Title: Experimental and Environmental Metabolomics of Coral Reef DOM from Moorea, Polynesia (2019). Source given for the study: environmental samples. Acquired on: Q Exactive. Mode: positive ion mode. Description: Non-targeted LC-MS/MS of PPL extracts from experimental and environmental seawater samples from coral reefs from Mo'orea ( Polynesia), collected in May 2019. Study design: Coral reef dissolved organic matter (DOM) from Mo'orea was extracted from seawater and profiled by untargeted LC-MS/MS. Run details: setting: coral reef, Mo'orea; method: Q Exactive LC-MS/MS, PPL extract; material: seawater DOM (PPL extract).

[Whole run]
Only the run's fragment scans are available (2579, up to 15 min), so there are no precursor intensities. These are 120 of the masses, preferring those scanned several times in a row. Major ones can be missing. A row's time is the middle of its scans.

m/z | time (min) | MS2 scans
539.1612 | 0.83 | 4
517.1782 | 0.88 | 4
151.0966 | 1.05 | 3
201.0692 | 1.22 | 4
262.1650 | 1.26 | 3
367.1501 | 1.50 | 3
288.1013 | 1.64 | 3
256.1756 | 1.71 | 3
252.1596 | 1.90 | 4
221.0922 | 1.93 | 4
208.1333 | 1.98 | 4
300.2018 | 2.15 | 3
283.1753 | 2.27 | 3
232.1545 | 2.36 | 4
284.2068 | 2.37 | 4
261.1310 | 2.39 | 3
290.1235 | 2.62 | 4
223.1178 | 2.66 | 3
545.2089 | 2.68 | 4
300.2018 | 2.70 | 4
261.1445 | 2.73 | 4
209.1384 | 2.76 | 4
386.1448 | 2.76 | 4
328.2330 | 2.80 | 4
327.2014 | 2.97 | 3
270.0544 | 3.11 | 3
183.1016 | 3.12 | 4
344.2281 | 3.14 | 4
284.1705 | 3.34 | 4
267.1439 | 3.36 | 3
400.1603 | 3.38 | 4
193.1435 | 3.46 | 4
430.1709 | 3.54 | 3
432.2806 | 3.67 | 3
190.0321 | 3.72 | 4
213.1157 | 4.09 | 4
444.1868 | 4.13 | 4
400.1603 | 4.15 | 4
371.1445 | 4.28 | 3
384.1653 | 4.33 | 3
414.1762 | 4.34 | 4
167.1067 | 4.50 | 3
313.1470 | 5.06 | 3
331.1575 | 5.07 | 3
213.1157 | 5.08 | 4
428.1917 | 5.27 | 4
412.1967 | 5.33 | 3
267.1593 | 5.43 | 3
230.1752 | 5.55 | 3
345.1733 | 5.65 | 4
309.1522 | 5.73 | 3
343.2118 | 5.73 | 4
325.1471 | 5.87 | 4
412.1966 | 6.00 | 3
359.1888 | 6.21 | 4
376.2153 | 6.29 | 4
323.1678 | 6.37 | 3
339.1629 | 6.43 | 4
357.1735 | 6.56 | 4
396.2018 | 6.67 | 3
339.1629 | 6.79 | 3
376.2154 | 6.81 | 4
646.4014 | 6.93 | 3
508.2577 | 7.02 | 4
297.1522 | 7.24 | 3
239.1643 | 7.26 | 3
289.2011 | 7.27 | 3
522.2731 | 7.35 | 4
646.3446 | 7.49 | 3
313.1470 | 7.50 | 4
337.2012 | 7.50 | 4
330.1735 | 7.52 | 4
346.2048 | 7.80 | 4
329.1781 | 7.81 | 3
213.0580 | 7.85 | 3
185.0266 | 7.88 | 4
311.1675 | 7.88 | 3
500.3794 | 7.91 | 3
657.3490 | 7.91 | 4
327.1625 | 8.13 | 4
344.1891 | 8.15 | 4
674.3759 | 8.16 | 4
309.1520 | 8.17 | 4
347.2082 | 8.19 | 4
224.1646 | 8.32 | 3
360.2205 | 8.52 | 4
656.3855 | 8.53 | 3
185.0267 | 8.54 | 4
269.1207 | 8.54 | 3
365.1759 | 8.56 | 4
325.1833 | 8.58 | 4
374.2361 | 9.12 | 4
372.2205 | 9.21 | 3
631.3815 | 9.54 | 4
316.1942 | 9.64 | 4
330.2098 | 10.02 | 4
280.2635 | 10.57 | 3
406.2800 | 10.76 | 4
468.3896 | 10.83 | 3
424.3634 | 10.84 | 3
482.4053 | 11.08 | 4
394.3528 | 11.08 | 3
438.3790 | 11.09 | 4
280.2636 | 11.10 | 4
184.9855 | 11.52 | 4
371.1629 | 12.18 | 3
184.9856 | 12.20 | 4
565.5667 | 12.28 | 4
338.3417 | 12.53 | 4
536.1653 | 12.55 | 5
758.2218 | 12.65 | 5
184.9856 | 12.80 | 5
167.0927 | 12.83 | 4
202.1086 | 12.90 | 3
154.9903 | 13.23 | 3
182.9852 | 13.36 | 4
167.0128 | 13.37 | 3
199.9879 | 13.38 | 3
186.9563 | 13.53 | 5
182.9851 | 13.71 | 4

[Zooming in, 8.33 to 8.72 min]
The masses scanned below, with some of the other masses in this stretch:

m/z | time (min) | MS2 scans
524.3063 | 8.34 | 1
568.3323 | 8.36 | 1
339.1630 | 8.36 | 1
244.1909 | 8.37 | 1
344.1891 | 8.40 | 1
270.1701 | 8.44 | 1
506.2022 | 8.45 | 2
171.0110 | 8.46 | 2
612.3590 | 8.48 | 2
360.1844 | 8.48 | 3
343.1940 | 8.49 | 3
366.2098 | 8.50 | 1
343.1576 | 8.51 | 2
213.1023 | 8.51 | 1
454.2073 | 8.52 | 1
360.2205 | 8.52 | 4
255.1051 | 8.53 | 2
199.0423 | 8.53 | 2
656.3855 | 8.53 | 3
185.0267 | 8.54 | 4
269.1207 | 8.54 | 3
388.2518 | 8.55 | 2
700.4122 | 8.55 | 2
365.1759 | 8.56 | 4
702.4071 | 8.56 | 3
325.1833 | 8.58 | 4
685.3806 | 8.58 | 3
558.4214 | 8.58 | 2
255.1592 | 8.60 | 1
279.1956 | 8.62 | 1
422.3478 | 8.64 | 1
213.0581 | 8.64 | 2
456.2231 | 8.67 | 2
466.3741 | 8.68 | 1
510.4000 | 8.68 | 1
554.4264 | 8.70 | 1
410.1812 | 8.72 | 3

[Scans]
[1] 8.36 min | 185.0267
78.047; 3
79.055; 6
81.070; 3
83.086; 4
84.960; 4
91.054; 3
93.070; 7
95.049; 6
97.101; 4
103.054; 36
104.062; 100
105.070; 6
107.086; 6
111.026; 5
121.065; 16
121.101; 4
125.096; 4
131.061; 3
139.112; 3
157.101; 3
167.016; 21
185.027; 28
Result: Composition C8H9O3S+; not identified further. Estimated probability 0.93.
Assigned peaks: 79.055 C6H7+ | 93.070 C7H9+ loss of CO3S | 95.049 C6H7O+ loss of C2H2O2S | 103.054 C8H7+ loss of H2O3S | 104.062 C8H8+• | 105.070 C8H9+ loss of SO3 | 111.026 C6H7S+ loss of C2H2O3 | 121.065 C8H9O+ loss of O2S | 167.016 C8H7O2S+ loss of H2O | 185.027 C8H9O3S+ precursor

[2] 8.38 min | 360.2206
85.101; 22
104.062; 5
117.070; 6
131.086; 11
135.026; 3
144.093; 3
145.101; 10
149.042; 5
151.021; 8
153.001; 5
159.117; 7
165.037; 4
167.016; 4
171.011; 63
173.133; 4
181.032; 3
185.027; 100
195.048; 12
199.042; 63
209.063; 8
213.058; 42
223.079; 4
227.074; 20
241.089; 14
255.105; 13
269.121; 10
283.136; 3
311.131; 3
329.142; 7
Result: C18H34NO4S+; most likely C18H30O4S as [M+NH4]+. No structure assigned. Estimated probability 0.79.
Assigned peaks: 85.101 C6H13+ | 117.070 C9H9+ | 131.086 C10H11+ | 145.101 C11H13+ | 149.042 C9H9S+ | 151.021 C8H7OS+ | 153.001 C7H5O2S+ | 159.117 C12H15+ | 165.037 C9H9OS+ | 167.016 C8H7O2S+ | 171.011 C7H7O3S+ | 173.133 C13H17+ | 185.027 C8H9O3S+ | 195.048 C10H11O2S+

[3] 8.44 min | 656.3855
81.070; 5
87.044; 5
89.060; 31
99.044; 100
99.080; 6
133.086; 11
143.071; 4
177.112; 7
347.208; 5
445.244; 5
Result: C30H58NO14+; most likely C30H54O14 as [M+NH4]+. No structure assigned. Estimated probability 0.99.
Assigned peaks: 81.070 C6H9+ | 87.044 C4H7O2+ | 89.060 C4H9O2+ | 99.044 C5H7O2+ | 99.080 C6H11O+ | 133.086 C6H13O3+ | 177.112 C8H17O4+ | 347.208 C17H31O7+

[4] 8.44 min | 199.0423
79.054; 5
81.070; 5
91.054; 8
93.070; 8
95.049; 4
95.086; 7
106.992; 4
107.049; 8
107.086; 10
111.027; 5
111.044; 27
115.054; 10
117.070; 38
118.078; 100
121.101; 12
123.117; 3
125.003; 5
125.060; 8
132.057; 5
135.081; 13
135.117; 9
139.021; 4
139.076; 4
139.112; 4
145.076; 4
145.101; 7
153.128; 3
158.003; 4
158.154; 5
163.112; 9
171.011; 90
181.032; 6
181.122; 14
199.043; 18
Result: Composition C9H11O3S+; not identified further. Possibly formed in the source. Estimated probability 0.91.
Assigned peaks: 79.054 C6H7+ | 81.070 C6H9+ | 91.054 C7H7+ | 93.070 C7H9+ | 95.049 C6H7O+ | 95.086 C7H11+ | 107.049 C7H7O+ loss of C2H4O2S | 107.086 C8H11+ loss of CO3S | 111.027 C6H7S+ loss of C3H4O3 | 111.044 C6H7O2+ loss of C3H4OS | 115.054 C9H7+ | 117.070 C9H9+ loss of H2O3S | 118.078 C9H10+• | 125.060 C7H9O2+ loss of C2H2OS | 135.081 C9H11O+ loss of O2S | 139.021 C7H7OS+ loss of C2H4O2 | 139.076 C8H11O2+ loss of COS | 171.011 C7H7O3S+ loss of C2H4 | 181.032 C9H9O2S+ loss of H2O | 199.043 C9H11O3S+ precursor

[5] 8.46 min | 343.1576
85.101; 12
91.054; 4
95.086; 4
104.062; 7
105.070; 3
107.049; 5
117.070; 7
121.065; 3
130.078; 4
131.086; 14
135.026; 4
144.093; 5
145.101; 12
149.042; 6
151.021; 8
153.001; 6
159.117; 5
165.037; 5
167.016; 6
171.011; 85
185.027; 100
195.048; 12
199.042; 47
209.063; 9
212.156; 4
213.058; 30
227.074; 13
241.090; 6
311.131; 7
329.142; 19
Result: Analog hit: 10phiC10SPC | O=C(O)CCCCCCCCCc1ccc(S(=O)(=O)O)cc1 | [M+H]+ | delta +14.0157 | +CH2. That gives C17H26O5S ([M+H]+). Likely change: one more CH2 (methylated form or homolog). The formula is firmer than the structure.
Assigned peaks: 85.101 C6H13+ | 91.054 C7H7+ | 95.086 C7H11+ | 105.070 C8H9+ | 107.049 C7H7O+ | 117.070 C9H9+ | 121.065 C8H9O+ | 131.086 C10H11+ | 135.026 C8H7S+ | 145.101 C11H13+ | 149.042 C9H9S+ | 151.021 C8H7OS+ | 153.001 C7H5O2S+ | 159.117 C12H15+ | 165.037 C9H9OS+ | 167.016 C8H7O2S+ | 171.011 C7H7O3S+ | 185.027 C8H9O3S+ | 195.048 C10H11O2S+ | 199.042 C9H11O3S+ | 209.063 C11H13O2S+ | 213.058 C10H13O3S+ | 227.074 C11H15O3S+ | 241.090 C12H17O3S+

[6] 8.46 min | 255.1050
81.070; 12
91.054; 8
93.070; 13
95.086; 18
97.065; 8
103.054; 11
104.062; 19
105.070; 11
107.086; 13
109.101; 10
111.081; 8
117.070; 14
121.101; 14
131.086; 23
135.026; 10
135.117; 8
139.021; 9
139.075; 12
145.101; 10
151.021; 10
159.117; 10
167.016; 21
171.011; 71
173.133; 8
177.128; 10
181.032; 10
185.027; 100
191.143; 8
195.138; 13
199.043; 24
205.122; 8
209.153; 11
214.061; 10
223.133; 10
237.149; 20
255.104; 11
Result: C13H19O3S+; most likely C13H18O3S as [M+H]+. No structure assigned. Estimated probability 0.77.
Assigned peaks: 81.070 C6H9+ | 91.054 C7H7+ | 93.070 C7H9+ | 95.086 C7H11+ | 97.065 C6H9O+ | 103.054 C8H7+ | 104.062 C8H8+• | 105.070 C8H9+ | 107.086 C8H11+ | 109.101 C8H13+ | 111.081 C7H11O+ | 117.070 C9H9+ | 121.101 C9H13+ | 131.086 C10H11+ | 135.026 C8H7S+ | 135.117 C10H15+ | 139.021 C7H7OS+ | 139.075 C8H11O2+ | 145.101 C11H13+ | 151.021 C8H7OS+ | 159.117 C12H15+ loss of CH4O3S | 167.016 C8H7O2S+ loss of C5H12O | 171.011 C7H7O3S+ loss of C6H12 | 173.133 C13H17+ loss of H2O3S | 177.128 C12H17O+ loss of CH2O2S | 181.032 C9H9O2S+ loss of C4H10O | 185.027 C8H9O3S+ loss of C5H10 | 191.143 C13H19O+ loss of O2S | 195.138 C12H19O2+ loss of COS | 199.043 C9H11O3S+ loss of C4H8 | 205.122 C13H17O2+ loss of H2OS | 223.133 C13H19O3+ loss of S | 255.104 C13H19O3S+ precursor

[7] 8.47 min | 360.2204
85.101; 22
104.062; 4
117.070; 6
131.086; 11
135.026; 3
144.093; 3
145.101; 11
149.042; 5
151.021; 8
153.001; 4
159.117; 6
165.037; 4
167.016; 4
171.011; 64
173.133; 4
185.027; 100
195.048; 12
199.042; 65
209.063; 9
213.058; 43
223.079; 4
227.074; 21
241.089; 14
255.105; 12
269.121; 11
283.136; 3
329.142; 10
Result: C18H34NO4S+; most likely C18H30O4S as [M+NH4]+. No structure assigned. Estimated probability 0.79.
Assigned peaks: 85.101 C6H13+ | 117.070 C9H9+ | 131.086 C10H11+ | 145.101 C11H13+ | 149.042 C9H9S+ | 151.021 C8H7OS+ | 153.001 C7H5O2S+ | 159.117 C12H15+ | 165.037 C9H9OS+ | 167.016 C8H7O2S+ | 171.011 C7H7O3S+ | 173.133 C13H17+ | 185.027 C8H9O3S+ | 195.048 C10H11O2S+

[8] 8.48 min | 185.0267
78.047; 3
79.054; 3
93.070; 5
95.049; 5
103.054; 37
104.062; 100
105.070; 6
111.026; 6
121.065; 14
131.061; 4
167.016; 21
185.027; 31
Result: Composition C8H9O3S+; not identified further. Possibly formed in the source. Estimated probability 0.93.
Assigned peaks: 93.070 C7H9+ loss of CO3S | 95.049 C6H7O+ loss of C2H2O2S | 103.054 C8H7+ loss of H2O3S | 104.062 C8H8+• | 105.070 C8H9+ loss of SO3 | 111.026 C6H7S+ loss of C2H2O3 | 121.065 C8H9O+ loss of O2S | 167.016 C8H7O2S+ loss of H2O | 185.027 C8H9O3S+ precursor

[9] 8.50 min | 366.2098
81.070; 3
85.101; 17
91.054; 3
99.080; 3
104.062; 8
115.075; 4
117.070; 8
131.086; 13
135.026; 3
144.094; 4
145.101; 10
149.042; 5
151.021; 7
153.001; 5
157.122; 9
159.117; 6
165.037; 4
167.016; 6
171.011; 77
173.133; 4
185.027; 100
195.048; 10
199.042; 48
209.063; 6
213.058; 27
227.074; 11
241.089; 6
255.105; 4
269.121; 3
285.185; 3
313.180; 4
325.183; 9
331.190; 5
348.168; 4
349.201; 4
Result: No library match. Ranked ion formulas (unconfirmed): C20H32NO3S+ 0.89. The first would be C20H31NO3S as [M+H]+. If C20H32NO3S+: fragments: 325.183 C18H29O3S+, 241.089 C12H17O3S+, 227.074 C11H15O3S+, 213.058 C10H13O3S+, 209.063 C11H13O2S+, 199.042 C9H11O3S+, 195.048 C10H11O2S+, 185.027 C8H9O3S+, 171.011 C7H7O3S+, 167.016 C8H7O2S+, 159.117 C12H15+, 157.122 C9H17O2+, 153.001 C7H5O2S+, 151.021 C8H7OS+, 149.042 C9H9S+, 145.101 C11H13+, 131.086 C10H11+, 117.070 C9H9+, 115.075 C6H11O2+, 85.101 C6H13+.

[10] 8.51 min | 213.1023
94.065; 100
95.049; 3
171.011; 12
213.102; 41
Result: C13H12N2O, seen as [M+H]+; assigned to 1,3-Diphenylurea, O=C(Nc1ccccc1)Nc1ccccc1. Estimated probability 0.95.
Assigned peaks: 94.065 C6H8N+ (piece *Nc1ccccc1) | 213.102 C13H13N2O+ precursor
Candidates for C13H12N2O [M+H]+, with the chance of each: 1,3-Diphenylurea, O=C(Nc1ccccc1)Nc1ccccc1 0.95 | not listed 0.05

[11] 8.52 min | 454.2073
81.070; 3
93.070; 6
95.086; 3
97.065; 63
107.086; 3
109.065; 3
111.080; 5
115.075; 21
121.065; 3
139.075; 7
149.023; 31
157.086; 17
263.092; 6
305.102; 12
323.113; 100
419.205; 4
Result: C22H32NO9+; most likely C22H28O9 as [M+NH4]+. No structure assigned. Estimated probability 0.95.
Assigned peaks: 93.070 C7H9+ | 97.065 C6H9O+ | 111.080 C7H11O+ | 115.075 C6H11O2+ | 139.075 C8H11O2+ | 149.023 C8H5O3+ | 157.086 C8H13O3+ | 263.092 C14H15O5+ | 305.102 C16H17O6+ | 323.113 C16H19O7+

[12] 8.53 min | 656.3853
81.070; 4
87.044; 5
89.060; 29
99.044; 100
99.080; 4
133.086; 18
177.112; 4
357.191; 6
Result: C30H58NO14+; most likely C30H54O14 as [M+NH4]+. No structure assigned. Estimated probability 0.99.
Assigned peaks: 81.070 C6H9+ | 87.044 C4H7O2+ | 89.060 C4H9O2+ | 99.044 C5H7O2+ | 99.080 C6H11O+ | 133.086 C6H13O3+ | 357.191 C18H29O7+

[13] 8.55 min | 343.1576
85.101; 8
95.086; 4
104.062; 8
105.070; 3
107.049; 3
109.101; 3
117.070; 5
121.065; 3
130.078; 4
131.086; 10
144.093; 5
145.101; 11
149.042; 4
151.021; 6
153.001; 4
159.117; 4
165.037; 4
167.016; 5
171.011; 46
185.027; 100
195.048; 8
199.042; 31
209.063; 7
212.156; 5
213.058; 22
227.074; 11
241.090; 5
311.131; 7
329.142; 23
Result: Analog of 10phiC10SPC (O=C(O)CCCCCCCCCc1ccc(S(=O)(=O)O)cc1); mass difference +14.0157, +CH2. Ion C17H27O5S+, neutral C17H26O5S. Most simply one more CH2 (methylated form or homolog), position undetermined. The link is tentative.
Assigned peaks: 85.101 C6H13+ | 95.086 C7H11+ | 105.070 C8H9+ | 107.049 C7H7O+ | 109.101 C8H13+ | 117.070 C9H9+ | 121.065 C8H9O+ | 131.086 C10H11+ | 145.101 C11H13+ | 149.042 C9H9S+ | 151.021 C8H7OS+ | 153.001 C7H5O2S+ | 159.117 C12H15+ | 165.037 C9H9OS+ | 167.016 C8H7O2S+ | 171.011 C7H7O3S+ | 185.027 C8H9O3S+ | 195.048 C10H11O2S+ | 199.042 C9H11O3S+ | 209.063 C11H13O2S+ | 213.058 C10H13O3S+ | 227.074 C11H15O3S+ | 241.090 C12H17O3S+

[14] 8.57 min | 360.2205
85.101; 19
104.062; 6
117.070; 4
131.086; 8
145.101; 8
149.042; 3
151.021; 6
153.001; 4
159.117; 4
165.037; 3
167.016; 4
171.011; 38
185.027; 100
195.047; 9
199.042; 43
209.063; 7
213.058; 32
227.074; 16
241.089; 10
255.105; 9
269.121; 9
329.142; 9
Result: C18H34NO4S+; most likely C18H30O4S as [M+NH4]+. No structure assigned. Estimated probability 0.79.
Assigned peaks: 85.101 C6H13+ | 131.086 C10H11+ | 145.101 C11H13+ | 151.021 C8H7OS+ | 159.117 C12H15+ | 171.011 C7H7O3S+ | 185.027 C8H9O3S+ | 195.047 C10H11O2S+

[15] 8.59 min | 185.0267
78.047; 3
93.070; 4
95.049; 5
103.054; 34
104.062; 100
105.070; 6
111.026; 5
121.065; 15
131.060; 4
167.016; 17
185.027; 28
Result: Composition C8H9O3S+; not identified further. Possibly formed in the source. Estimated probability 0.93.
Assigned peaks: 95.049 C6H7O+ loss of C2H2O2S | 103.054 C8H7+ loss of H2O3S | 104.062 C8H8+• | 105.070 C8H9+ loss of SO3 | 111.026 C6H7S+ loss of C2H2O3 | 121.065 C8H9O+ loss of O2S | 167.016 C8H7O2S+ loss of H2O | 185.027 C8H9O3S+ precursor

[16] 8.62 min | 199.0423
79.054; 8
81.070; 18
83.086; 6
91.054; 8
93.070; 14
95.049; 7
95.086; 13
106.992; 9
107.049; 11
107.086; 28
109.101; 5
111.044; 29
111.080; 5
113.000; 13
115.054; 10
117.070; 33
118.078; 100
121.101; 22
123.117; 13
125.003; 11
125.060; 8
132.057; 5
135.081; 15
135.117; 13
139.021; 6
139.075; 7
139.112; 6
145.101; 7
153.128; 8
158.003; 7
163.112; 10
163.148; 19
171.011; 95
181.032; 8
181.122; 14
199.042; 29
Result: Best ion formula, uncertain: C9H11O3S+. Possibly formed in the source. Estimated probability 0.67.
Assigned peaks: 79.054 C6H7+ | 81.070 C6H9+ | 83.086 C6H11+ | 91.054 C7H7+ | 93.070 C7H9+ | 95.049 C6H7O+ | 95.086 C7H11+ | 107.049 C7H7O+ loss of C2H4O2S | 107.086 C8H11+ loss of CO3S | 111.044 C6H7O2+ loss of C3H4OS | 111.080 C7H11O+ loss of C2O2S | 115.054 C9H7+ | 117.070 C9H9+ loss of H2O3S | 118.078 C9H10+• | 125.060 C7H9O2+ loss of C2H2OS | 135.081 C9H11O+ loss of O2S | 139.021 C7H7OS+ loss of C2H4O2 | 139.075 C8H11O2+ loss of COS | 171.011 C7H7O3S+ loss of C2H4 | 181.032 C9H9O2S+ loss of H2O | 199.042 C9H11O3S+ precursor

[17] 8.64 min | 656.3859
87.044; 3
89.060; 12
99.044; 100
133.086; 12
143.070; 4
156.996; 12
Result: C30H58NO14+; most likely C30H54O14 as [M+NH4]+. No structure assigned. Estimated probability 0.98.
Assigned peaks: 89.060 C4H9O2+ | 99.044 C5H7O2+ | 133.086 C6H13O3+

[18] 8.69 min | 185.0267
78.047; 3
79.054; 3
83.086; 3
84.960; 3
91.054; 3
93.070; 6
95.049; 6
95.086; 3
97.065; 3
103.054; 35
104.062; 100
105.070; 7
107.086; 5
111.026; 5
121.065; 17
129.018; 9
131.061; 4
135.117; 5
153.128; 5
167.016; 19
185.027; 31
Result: Composition C8H9O3S+; not identified further. Estimated probability 0.93.
Assigned peaks: 93.070 C7H9+ loss of CO3S | 95.049 C6H7O+ loss of C2H2O2S | 103.054 C8H7+ loss of H2O3S | 104.062 C8H8+• | 105.070 C8H9+ loss of SO3 | 111.026 C6H7S+ loss of C2H2O3 | 121.065 C8H9O+ loss of O2S | 167.016 C8H7O2S+ loss of H2O | 185.027 C8H9O3S+ precursor

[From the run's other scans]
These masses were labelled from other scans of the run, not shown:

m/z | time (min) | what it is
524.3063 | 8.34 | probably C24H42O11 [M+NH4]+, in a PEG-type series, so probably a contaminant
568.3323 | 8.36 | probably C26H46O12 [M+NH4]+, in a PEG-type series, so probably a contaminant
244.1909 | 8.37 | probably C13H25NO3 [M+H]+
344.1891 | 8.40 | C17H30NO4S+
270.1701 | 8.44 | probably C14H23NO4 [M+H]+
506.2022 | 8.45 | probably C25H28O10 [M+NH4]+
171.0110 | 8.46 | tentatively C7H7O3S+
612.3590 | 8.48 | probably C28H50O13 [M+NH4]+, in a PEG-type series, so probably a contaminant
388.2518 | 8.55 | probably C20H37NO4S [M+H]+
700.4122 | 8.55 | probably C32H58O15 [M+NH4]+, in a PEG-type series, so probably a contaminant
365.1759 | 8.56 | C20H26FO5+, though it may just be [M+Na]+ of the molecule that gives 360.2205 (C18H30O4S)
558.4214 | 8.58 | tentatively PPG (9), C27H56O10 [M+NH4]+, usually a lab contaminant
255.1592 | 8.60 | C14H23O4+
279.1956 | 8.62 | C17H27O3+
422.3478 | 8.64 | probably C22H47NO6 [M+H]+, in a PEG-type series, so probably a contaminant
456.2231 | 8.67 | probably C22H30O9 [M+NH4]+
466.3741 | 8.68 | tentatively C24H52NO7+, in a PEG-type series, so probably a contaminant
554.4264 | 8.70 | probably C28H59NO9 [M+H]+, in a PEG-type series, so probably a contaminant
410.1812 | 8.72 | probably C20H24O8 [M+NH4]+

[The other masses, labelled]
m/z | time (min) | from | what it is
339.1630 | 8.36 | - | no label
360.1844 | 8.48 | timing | probably [M+NH4]+ of the molecule that gives 343.1576 (C17H26O5S)
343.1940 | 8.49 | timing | probably [M+H]+ of the molecule that gives 360.2205 (C18H30O4S)
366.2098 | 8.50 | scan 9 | no label
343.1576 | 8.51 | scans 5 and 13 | probably C17H26O5S [M+H]+
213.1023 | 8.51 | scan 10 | 1,3-Diphenylurea, C13H12N2O [M+H]+, usually a lab contaminant
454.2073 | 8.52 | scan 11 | probably C22H28O9 [M+NH4]+
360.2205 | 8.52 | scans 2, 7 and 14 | probably C18H30O4S [M+NH4]+
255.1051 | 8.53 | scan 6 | probably C13H18O3S [M+H]+
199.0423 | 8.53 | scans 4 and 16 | probably C9H11O3S+
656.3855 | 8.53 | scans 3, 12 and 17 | probably C30H54O14 [M+NH4]+, in a PEG-type series, so probably a contaminant
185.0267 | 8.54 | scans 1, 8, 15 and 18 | C8H9O3S+
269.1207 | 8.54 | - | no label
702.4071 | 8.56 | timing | probably [2M+NH4]+ of the molecule that gives 360.2205 (C18H30O4S)
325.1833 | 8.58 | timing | probably [M+H-H2O]+ of the molecule that gives 360.2205 (C18H30O4S)
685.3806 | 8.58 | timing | probably [2M+H]+ of the molecule that gives 360.2205 (C18H30O4S)
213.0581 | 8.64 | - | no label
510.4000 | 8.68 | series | likely an ethoxylated polymer, in a series with steps of C2H4O

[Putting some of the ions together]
- At 8.51 min, 2 masses probably come from one molecule, C17H26O5S: 343.1576 [M+H]+ and 360.1844 [M+NH4]+.
- At 8.52 min, 5 masses probably come from one molecule, C18H30O4S: 360.2205 [M+NH4]+, 343.1940 [M+H]+, 325.1833 [M+H-H2O]+, 685.3806 [2M+H]+ and 702.4071 [2M+NH4]+.